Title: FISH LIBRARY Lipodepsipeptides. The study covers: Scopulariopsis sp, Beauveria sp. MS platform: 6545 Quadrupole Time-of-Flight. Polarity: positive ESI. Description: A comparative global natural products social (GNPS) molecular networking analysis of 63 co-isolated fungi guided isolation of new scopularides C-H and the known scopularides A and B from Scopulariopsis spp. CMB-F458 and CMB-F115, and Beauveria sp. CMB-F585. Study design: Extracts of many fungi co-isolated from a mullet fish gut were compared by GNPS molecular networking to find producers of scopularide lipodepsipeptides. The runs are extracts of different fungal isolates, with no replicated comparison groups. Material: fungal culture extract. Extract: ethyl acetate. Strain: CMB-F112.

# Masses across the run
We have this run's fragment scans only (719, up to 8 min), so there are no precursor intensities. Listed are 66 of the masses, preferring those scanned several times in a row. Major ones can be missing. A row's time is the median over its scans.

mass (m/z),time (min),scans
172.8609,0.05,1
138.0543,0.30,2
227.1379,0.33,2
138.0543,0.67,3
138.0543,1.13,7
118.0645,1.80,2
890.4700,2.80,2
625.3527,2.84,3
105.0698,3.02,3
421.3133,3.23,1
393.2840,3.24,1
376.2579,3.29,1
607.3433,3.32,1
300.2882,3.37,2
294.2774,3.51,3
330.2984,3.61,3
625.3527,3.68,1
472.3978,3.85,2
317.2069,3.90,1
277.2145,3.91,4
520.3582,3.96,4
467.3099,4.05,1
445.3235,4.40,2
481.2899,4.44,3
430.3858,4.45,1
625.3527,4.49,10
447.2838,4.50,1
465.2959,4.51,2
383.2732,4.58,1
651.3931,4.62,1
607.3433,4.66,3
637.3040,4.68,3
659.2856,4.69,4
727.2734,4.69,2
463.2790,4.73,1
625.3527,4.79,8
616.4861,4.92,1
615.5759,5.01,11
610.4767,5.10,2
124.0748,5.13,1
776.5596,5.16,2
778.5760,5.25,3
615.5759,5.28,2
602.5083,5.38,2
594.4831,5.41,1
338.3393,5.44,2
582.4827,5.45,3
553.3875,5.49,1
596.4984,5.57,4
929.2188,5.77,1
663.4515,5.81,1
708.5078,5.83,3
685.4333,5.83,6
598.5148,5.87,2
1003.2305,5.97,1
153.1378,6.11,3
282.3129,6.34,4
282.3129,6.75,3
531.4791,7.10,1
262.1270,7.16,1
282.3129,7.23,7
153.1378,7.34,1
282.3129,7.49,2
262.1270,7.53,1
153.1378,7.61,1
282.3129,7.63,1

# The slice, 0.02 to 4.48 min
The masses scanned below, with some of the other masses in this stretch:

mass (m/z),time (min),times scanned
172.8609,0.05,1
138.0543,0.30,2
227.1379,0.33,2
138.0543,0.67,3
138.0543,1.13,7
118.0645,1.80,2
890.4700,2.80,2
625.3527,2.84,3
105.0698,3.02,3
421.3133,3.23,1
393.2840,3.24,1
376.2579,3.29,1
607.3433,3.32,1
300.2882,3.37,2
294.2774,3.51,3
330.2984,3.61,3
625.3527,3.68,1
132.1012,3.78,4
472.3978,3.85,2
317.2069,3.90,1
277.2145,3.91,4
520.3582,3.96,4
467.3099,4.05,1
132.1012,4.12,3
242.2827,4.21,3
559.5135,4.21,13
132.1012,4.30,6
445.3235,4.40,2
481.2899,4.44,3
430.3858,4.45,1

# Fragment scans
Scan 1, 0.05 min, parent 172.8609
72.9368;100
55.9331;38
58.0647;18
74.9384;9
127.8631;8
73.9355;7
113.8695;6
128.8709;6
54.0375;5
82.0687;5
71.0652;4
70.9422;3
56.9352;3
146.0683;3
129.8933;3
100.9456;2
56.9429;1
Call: Likely inorganic or metal-containing ion. Estimated probability 0.80.

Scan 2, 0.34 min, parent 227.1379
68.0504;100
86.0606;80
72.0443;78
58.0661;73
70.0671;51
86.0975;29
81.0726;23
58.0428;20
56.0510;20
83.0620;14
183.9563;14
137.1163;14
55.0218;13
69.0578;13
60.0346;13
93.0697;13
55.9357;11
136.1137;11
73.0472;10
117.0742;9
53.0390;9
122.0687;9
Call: C11H19N2O3+; most likely C11H18N2O3 as [M+H]+. No structure assigned. Estimated probability 0.88.
Annotated peaks:
- 93.0697 C7H9+ (C4H10N2O3 lost)
- 86.0975 C5H12N+ (C6H7NO3 lost)
- 86.0606 C4H8NO+ (C7H11NO2 lost)
- 83.0620 C4H7N2+ (C7H12O3 lost)
- 72.0443 C3H6NO+ (C8H13NO2 lost)
- 68.0504 C4H6N+ (C7H13NO3 lost)
- 58.0661 C3H8N+ (C8H11NO3 lost)
- 56.0510 C3H6N+ (C8H13NO3 lost)
- 53.0390 C4H5+ (C7H14N2O3 lost)
Ranked candidates for C11H18N2O3 [M+H]+:
- 0.44 cyclo(L-Leu-L-4-Hyp), CC(C)CC1NC(=O)C2CC(O)CN2C1=O
- 0.08 CC(C)CC1NC(=O)C2C(O)CCN2C1=O
- 0.05 CCC(C)C1NC(=O)C2CC(O)CN2C1=O
- 0.43 none of these

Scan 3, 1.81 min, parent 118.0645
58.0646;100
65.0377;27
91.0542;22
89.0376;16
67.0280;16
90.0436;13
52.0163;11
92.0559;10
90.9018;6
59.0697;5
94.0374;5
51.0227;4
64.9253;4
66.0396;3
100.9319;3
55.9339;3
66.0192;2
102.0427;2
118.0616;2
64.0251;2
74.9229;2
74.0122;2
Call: Tentative composition C8H8N+.

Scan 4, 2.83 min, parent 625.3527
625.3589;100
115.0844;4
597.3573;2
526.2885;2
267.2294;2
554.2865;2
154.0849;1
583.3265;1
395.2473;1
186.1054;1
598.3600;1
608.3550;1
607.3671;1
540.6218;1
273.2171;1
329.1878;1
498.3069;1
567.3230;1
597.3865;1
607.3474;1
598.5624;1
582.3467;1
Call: Mass differences fit H2O to 607.3474, CO to 597.3573, HNCO to 582.3467. By mass alone: 115.0844 C5H11N2O+.

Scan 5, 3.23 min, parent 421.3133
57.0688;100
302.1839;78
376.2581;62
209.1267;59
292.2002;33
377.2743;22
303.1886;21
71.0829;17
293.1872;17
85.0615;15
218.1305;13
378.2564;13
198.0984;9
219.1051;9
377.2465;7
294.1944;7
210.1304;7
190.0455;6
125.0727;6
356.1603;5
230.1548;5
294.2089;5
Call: Mass differences fit C2H7N to 376.2581. By mass alone: 57.0688 C4H9+.

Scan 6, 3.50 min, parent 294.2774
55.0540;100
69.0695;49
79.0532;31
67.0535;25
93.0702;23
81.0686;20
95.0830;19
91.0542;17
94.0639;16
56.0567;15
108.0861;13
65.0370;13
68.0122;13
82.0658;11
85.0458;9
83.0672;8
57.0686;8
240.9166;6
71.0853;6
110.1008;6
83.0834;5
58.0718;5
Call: Tentative composition C19H36NO+. Estimated probability 0.53.
Annotated peaks:
- 94.0639 C6H8N+
- 93.0702 C7H9+
- 91.0542 C7H7+
- 83.0834 C6H11+
- 82.0658 C5H8N+
- 81.0686 C6H9+
- 79.0532 C6H7+
- 71.0853 C5H11+
- 69.0695 C5H9+
- 68.0122 C3H2NO+
- 67.0535 C5H7+
- 65.0370 C5H5+
- 57.0686 C4H9+
- 55.0540 C4H7+

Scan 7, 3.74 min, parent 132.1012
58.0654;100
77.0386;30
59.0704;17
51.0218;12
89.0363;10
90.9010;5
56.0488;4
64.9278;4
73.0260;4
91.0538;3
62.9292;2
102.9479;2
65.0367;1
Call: C6H14NO2+; most likely C6H13NO2 as [M+H]+. No structure assigned. This scan alone may not settle the call. Estimated probability 0.82.
Annotated peaks:
- 58.0654 C3H8N+ (C3H6O2 lost)
- 56.0488 C3H6N+ (C3H8O2 lost)
- 51.0218 C4H3+

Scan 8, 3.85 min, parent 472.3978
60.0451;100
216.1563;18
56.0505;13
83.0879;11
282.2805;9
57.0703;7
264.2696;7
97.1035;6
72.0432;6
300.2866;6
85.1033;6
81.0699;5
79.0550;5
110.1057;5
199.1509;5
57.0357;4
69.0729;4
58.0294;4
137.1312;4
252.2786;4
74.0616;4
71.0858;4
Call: Candidate ion formulas, none certain: C27H54NO5+, score 0.76. Under C27H54NO5+: peaks explained: 300.2866 C18H38NO2+, 282.2805 C18H36NO+, 264.2696 C18H34N+, 216.1563 C11H22NO3+, 81.0699 C6H9+, 79.0550 C6H7+, 72.0432 C3H6NO+, 60.0451 C2H6NO+, 58.0294 C2H4NO+, 57.0703 C4H9+, 56.0505 C3H6N+.

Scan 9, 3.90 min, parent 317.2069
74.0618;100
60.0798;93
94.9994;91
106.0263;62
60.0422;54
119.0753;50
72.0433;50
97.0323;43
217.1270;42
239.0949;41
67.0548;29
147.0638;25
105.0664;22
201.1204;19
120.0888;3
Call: By mass alone: 72.0433 C3H6NO+, 67.0548 C5H7+, 60.0798 C3H10N+.

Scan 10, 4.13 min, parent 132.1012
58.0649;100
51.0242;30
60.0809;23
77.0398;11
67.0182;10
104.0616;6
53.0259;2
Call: The ion is C6H14NO2+. Estimated probability 1.00.
Annotated peaks:
- 67.0182 C4H3O+
- 60.0809 C3H10N+ (C3H4O2 lost)
- 58.0649 C3H8N+ (C3H6O2 lost)
- 51.0242 C4H3+
Ranked candidates:
- 0.28 Alanine betaine, CC(C(=O)[O-])[N+](C)(C)C as [M+H]+
- 0.06 (2-methoxy-2-oxoethyl)-trimethylazanium, COC(=O)C[N+](C)(C)C as [M]+
- 0.05 Beta-alanine betaine, C[N+](C)(C)CCC(=O)[O-] as [M+H]+
- 0.03 (3-hydroxy-2-oxopropyl)-trimethylazanium, C[N+](C)(C)CC(=O)CO as [M]+
- 0.58 none of these

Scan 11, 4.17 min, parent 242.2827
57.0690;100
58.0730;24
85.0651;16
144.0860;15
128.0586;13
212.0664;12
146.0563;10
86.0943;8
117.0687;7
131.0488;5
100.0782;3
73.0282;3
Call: The ion is C16H36N+. Estimated probability 0.92. Class: Organonitrogen compounds.
Annotated peaks:
- 86.0943 C5H12N+ (C11H24 lost)
- 57.0690 C4H9+ (C12H27N lost)

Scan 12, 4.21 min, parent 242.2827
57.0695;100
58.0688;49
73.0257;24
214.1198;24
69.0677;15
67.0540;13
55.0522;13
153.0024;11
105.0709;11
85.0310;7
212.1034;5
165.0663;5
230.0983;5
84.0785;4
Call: The ion is C16H36N+.

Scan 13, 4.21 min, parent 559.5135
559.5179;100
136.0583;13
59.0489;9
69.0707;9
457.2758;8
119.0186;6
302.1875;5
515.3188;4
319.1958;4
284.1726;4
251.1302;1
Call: By mass alone: 69.0707 C5H9+, 59.0489 C3H7O+.

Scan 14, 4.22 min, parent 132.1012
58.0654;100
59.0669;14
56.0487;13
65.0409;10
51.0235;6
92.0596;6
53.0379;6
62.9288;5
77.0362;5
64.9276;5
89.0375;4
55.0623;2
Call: The ion is C6H14NO2+. Estimated probability 1.00.
Annotated peaks:
- 58.0654 C3H8N+ (C3H6O2 lost)
- 56.0487 C3H6N+ (C3H8O2 lost)
- 53.0379 C4H5+
- 51.0235 C4H3+
Ranked candidates:
- 0.26 Beta-alanine betaine, C[N+](C)(C)CCC(=O)[O-] as [M]+
- 0.06 Alanine betaine, CC(C(=O)[O-])[N+](C)(C)C as [M+H]+
- 0.06 (3-hydroxy-2-oxopropyl)-trimethylazanium, C[N+](C)(C)CC(=O)CO as [M]+
- 0.04 (2-methoxy-2-oxoethyl)-trimethylazanium, COC(=O)C[N+](C)(C)C as [M]+
- 0.58 none of these

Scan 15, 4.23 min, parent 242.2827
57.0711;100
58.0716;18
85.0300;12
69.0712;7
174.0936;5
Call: The ion is C16H36N+. Estimated probability 1.00. Class: Organonitrogen compounds.
Annotated peaks:
- 69.0712 C5H9+
- 57.0711 C4H9+ (C12H27N lost)

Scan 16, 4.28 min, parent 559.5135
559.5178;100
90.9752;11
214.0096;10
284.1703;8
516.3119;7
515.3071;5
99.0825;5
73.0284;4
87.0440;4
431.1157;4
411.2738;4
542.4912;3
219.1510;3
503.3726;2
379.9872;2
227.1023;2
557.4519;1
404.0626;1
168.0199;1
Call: Mass differences fit NH3 to 542.4912. By mass alone: 87.0440 C4H7O2+, 73.0284 C3H5O2+.

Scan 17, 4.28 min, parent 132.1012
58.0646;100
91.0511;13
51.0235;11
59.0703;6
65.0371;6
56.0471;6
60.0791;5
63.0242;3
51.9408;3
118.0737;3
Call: The ion is C6H14NO2+. This scan alone may not settle the call. Estimated probability 0.98.
Annotated peaks:
- 65.0371 C5H5+
- 60.0791 C3H10N+ (C3H4O2 lost)
- 58.0646 C3H8N+ (C3H6O2 lost)
- 51.0235 C4H3+
Ranked candidates:
- 0.30 Alanine betaine, CC(C(=O)[O-])[N+](C)(C)C as [M+H]+
- 0.06 (2-methoxy-2-oxoethyl)-trimethylazanium, COC(=O)C[N+](C)(C)C as [M]+
- 0.04 Beta-alanine betaine, C[N+](C)(C)CCC(=O)[O-] as [M+H]+
- 0.03 (3-hydroxy-2-oxopropyl)-trimethylazanium, C[N+](C)(C)CC(=O)CO as [M]+
- 0.57 none of these

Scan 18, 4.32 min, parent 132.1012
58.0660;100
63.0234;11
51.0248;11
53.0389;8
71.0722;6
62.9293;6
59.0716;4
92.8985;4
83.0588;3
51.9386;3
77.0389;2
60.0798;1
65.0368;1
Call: C6H14NO2+; most likely C6H13NO2 as [M+H]+. No structure assigned. Estimated probability 0.71.
Annotated peaks:
- 63.0234 C5H3+
- 58.0660 C3H8N+ (C3H6O2 lost)
- 53.0389 C4H5+
Ranked candidates:
- 0.32 Alanine betaine, CC(C(=O)[O-])[N+](C)(C)C as [M+H]+
- 0.07 (2-methoxy-2-oxoethyl)-trimethylazanium, COC(=O)C[N+](C)(C)C as [M]+
- 0.04 Beta-alanine betaine, C[N+](C)(C)CCC(=O)[O-] as [M+H]+
- 0.04 (3-hydroxy-2-oxopropyl)-trimethylazanium, C[N+](C)(C)CC(=O)CO as [M]+
- 0.53 none of these

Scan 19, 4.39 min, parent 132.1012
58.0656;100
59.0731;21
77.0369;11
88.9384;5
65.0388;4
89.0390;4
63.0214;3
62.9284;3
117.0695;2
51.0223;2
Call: The ion is C6H14NO2+. This scan alone may not settle the call. Estimated probability 0.98.
Annotated peaks:
- 65.0388 C5H5+
- 58.0656 C3H8N+ (C3H6O2 lost)
Ranked candidates:
- 0.30 Alanine betaine, CC(C(=O)[O-])[N+](C)(C)C as [M+H]+
- 0.06 (2-methoxy-2-oxoethyl)-trimethylazanium, COC(=O)C[N+](C)(C)C as [M]+
- 0.04 Beta-alanine betaine, C[N+](C)(C)CCC(=O)[O-] as [M+H]+
- 0.03 (3-hydroxy-2-oxopropyl)-trimethylazanium, C[N+](C)(C)CC(=O)CO as [M]+
- 0.57 none of these

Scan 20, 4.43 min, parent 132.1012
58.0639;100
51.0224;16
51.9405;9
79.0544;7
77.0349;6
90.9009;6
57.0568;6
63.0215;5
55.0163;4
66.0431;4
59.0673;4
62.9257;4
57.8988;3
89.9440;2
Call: C6H14NO2+; most likely C6H13NO2 as [M+H]+. No structure assigned. Estimated probability 0.71.
Annotated peaks:
- 79.0544 C6H7+ (2 H2O + NH3 lost)
- 63.0215 C5H3+
- 58.0639 C3H8N+ (C3H6O2 lost)
- 55.0163 C3H3O+
- 51.0224 C4H3+
Ranked candidates:
- 0.32 Alanine betaine, CC(C(=O)[O-])[N+](C)(C)C as [M+H]+
- 0.07 (2-methoxy-2-oxoethyl)-trimethylazanium, COC(=O)C[N+](C)(C)C as [M]+
- 0.04 Beta-alanine betaine, C[N+](C)(C)CCC(=O)[O-] as [M+H]+
- 0.04 (3-hydroxy-2-oxopropyl)-trimethylazanium, C[N+](C)(C)CC(=O)CO as [M]+
- 0.53 none of these

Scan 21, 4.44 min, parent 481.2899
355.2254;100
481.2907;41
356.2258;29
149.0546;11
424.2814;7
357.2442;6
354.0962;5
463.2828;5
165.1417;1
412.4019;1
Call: C28H42NaO5+; most likely C28H42O5 as [M+Na]+. No structure assigned. Estimated probability 0.81. Class: Prenol lipids.
Annotated peaks:
- 481.2907 precursor
- 463.2828 C28H40NaO4+ (H2O lost)
- 357.2442 C23H33O3+ (C5H9NaO2 lost)

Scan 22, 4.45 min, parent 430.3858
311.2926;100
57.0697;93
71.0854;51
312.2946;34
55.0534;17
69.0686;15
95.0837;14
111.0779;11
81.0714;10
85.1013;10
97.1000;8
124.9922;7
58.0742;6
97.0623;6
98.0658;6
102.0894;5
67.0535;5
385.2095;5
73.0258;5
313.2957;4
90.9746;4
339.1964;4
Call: Tentative composition C25H52NO4+. Estimated probability 0.53.
Annotated peaks:
- 311.2926 C20H39O2+ (C5H13NO2 lost)
- 102.0894 C5H12NO+
- 97.1000 C7H13+
- 95.0837 C7H11+
- 85.1013 C6H13+
- 81.0714 C6H9+
- 71.0854 C5H11+
- 69.0686 C5H9+
- 67.0535 C5H7+
- 57.0697 C4H9+
- 55.0534 C4H7+

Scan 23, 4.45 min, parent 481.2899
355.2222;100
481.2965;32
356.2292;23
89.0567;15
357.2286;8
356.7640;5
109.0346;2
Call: C28H42NaO5+; most likely C28H42O5 as [M+Na]+. No structure assigned. Estimated probability 0.82. Class: Prenol lipids.

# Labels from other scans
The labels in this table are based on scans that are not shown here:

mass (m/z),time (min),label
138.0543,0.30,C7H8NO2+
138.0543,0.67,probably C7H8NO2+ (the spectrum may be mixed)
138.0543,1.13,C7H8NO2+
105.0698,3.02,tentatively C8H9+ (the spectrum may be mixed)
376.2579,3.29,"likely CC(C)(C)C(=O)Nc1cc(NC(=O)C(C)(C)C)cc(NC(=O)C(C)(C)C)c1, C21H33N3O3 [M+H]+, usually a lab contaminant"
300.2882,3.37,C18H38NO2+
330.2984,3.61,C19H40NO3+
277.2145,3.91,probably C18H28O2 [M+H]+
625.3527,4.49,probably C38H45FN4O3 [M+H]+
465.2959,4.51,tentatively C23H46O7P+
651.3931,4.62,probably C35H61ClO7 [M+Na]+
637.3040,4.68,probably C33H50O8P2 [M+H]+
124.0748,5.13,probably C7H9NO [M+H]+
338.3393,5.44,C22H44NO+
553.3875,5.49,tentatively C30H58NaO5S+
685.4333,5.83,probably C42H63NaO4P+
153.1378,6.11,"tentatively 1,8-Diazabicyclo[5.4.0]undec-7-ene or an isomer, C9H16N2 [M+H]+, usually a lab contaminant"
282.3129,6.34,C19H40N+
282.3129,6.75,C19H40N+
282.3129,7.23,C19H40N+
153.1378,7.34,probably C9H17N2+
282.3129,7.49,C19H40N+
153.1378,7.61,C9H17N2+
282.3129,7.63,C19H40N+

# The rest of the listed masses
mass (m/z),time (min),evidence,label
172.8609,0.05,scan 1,probably an inorganic or metal-containing ion
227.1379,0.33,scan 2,probably C11H18N2O3 [M+H]+
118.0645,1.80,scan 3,tentatively C8H8N+
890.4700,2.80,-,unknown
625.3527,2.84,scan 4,unknown
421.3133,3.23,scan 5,unknown
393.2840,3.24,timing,"probably [M+NH4]+ of the molecule that gives 376.2579 (C21H33N3O3), usually a lab contaminant"
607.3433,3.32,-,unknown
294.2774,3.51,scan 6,tentatively C19H36NO+
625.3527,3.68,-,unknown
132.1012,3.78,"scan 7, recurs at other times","probably C6H13NO2 [M+H]+ (perhaps background, or a peak's tail)"
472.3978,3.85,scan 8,unknown
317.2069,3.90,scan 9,unknown
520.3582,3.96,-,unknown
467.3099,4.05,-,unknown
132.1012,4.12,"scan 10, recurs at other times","C6H14NO2+ (perhaps background, or a peak's tail)"
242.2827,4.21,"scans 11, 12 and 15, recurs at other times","C16H36N+ (perhaps background, or a peak's tail)"
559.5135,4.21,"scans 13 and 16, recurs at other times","unknown (perhaps background, or a peak's tail)"
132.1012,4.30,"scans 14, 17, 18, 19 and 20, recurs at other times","probably C6H13NO2 [M+H]+ (perhaps background, or a peak's tail)"
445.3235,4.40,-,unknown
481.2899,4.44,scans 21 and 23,probably C28H42O5 [M+Na]+
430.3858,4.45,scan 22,tentatively C25H52NO4+
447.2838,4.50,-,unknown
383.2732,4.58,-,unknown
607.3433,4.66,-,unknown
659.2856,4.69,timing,probably [M+Na]+ of the molecule that gives 637.3040 (C33H50O8P2)
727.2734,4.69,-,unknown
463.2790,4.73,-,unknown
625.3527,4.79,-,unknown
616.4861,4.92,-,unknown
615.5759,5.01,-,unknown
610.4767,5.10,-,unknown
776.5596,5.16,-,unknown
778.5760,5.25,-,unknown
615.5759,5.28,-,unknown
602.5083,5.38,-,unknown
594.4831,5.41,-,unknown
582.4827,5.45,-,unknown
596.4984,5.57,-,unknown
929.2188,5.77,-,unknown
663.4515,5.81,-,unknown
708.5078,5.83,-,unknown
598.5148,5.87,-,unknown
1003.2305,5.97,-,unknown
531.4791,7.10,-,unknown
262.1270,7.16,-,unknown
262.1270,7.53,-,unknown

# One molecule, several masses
- At 3.29 min, 2 masses probably come from one molecule, likely CC(C)(C)C(=O)Nc1cc(NC(=O)C(C)(C)C)cc(NC(=O)C(C)(C)C)c1 (C21H33N3O3), usually a lab contaminant: 376.2579 [M+H]+ and 393.2840 [M+NH4]+.
- At 4.68 min, 2 masses probably come from one molecule, C33H50O8P2: 637.3040 [M+H]+ and 659.2856 [M+Na]+.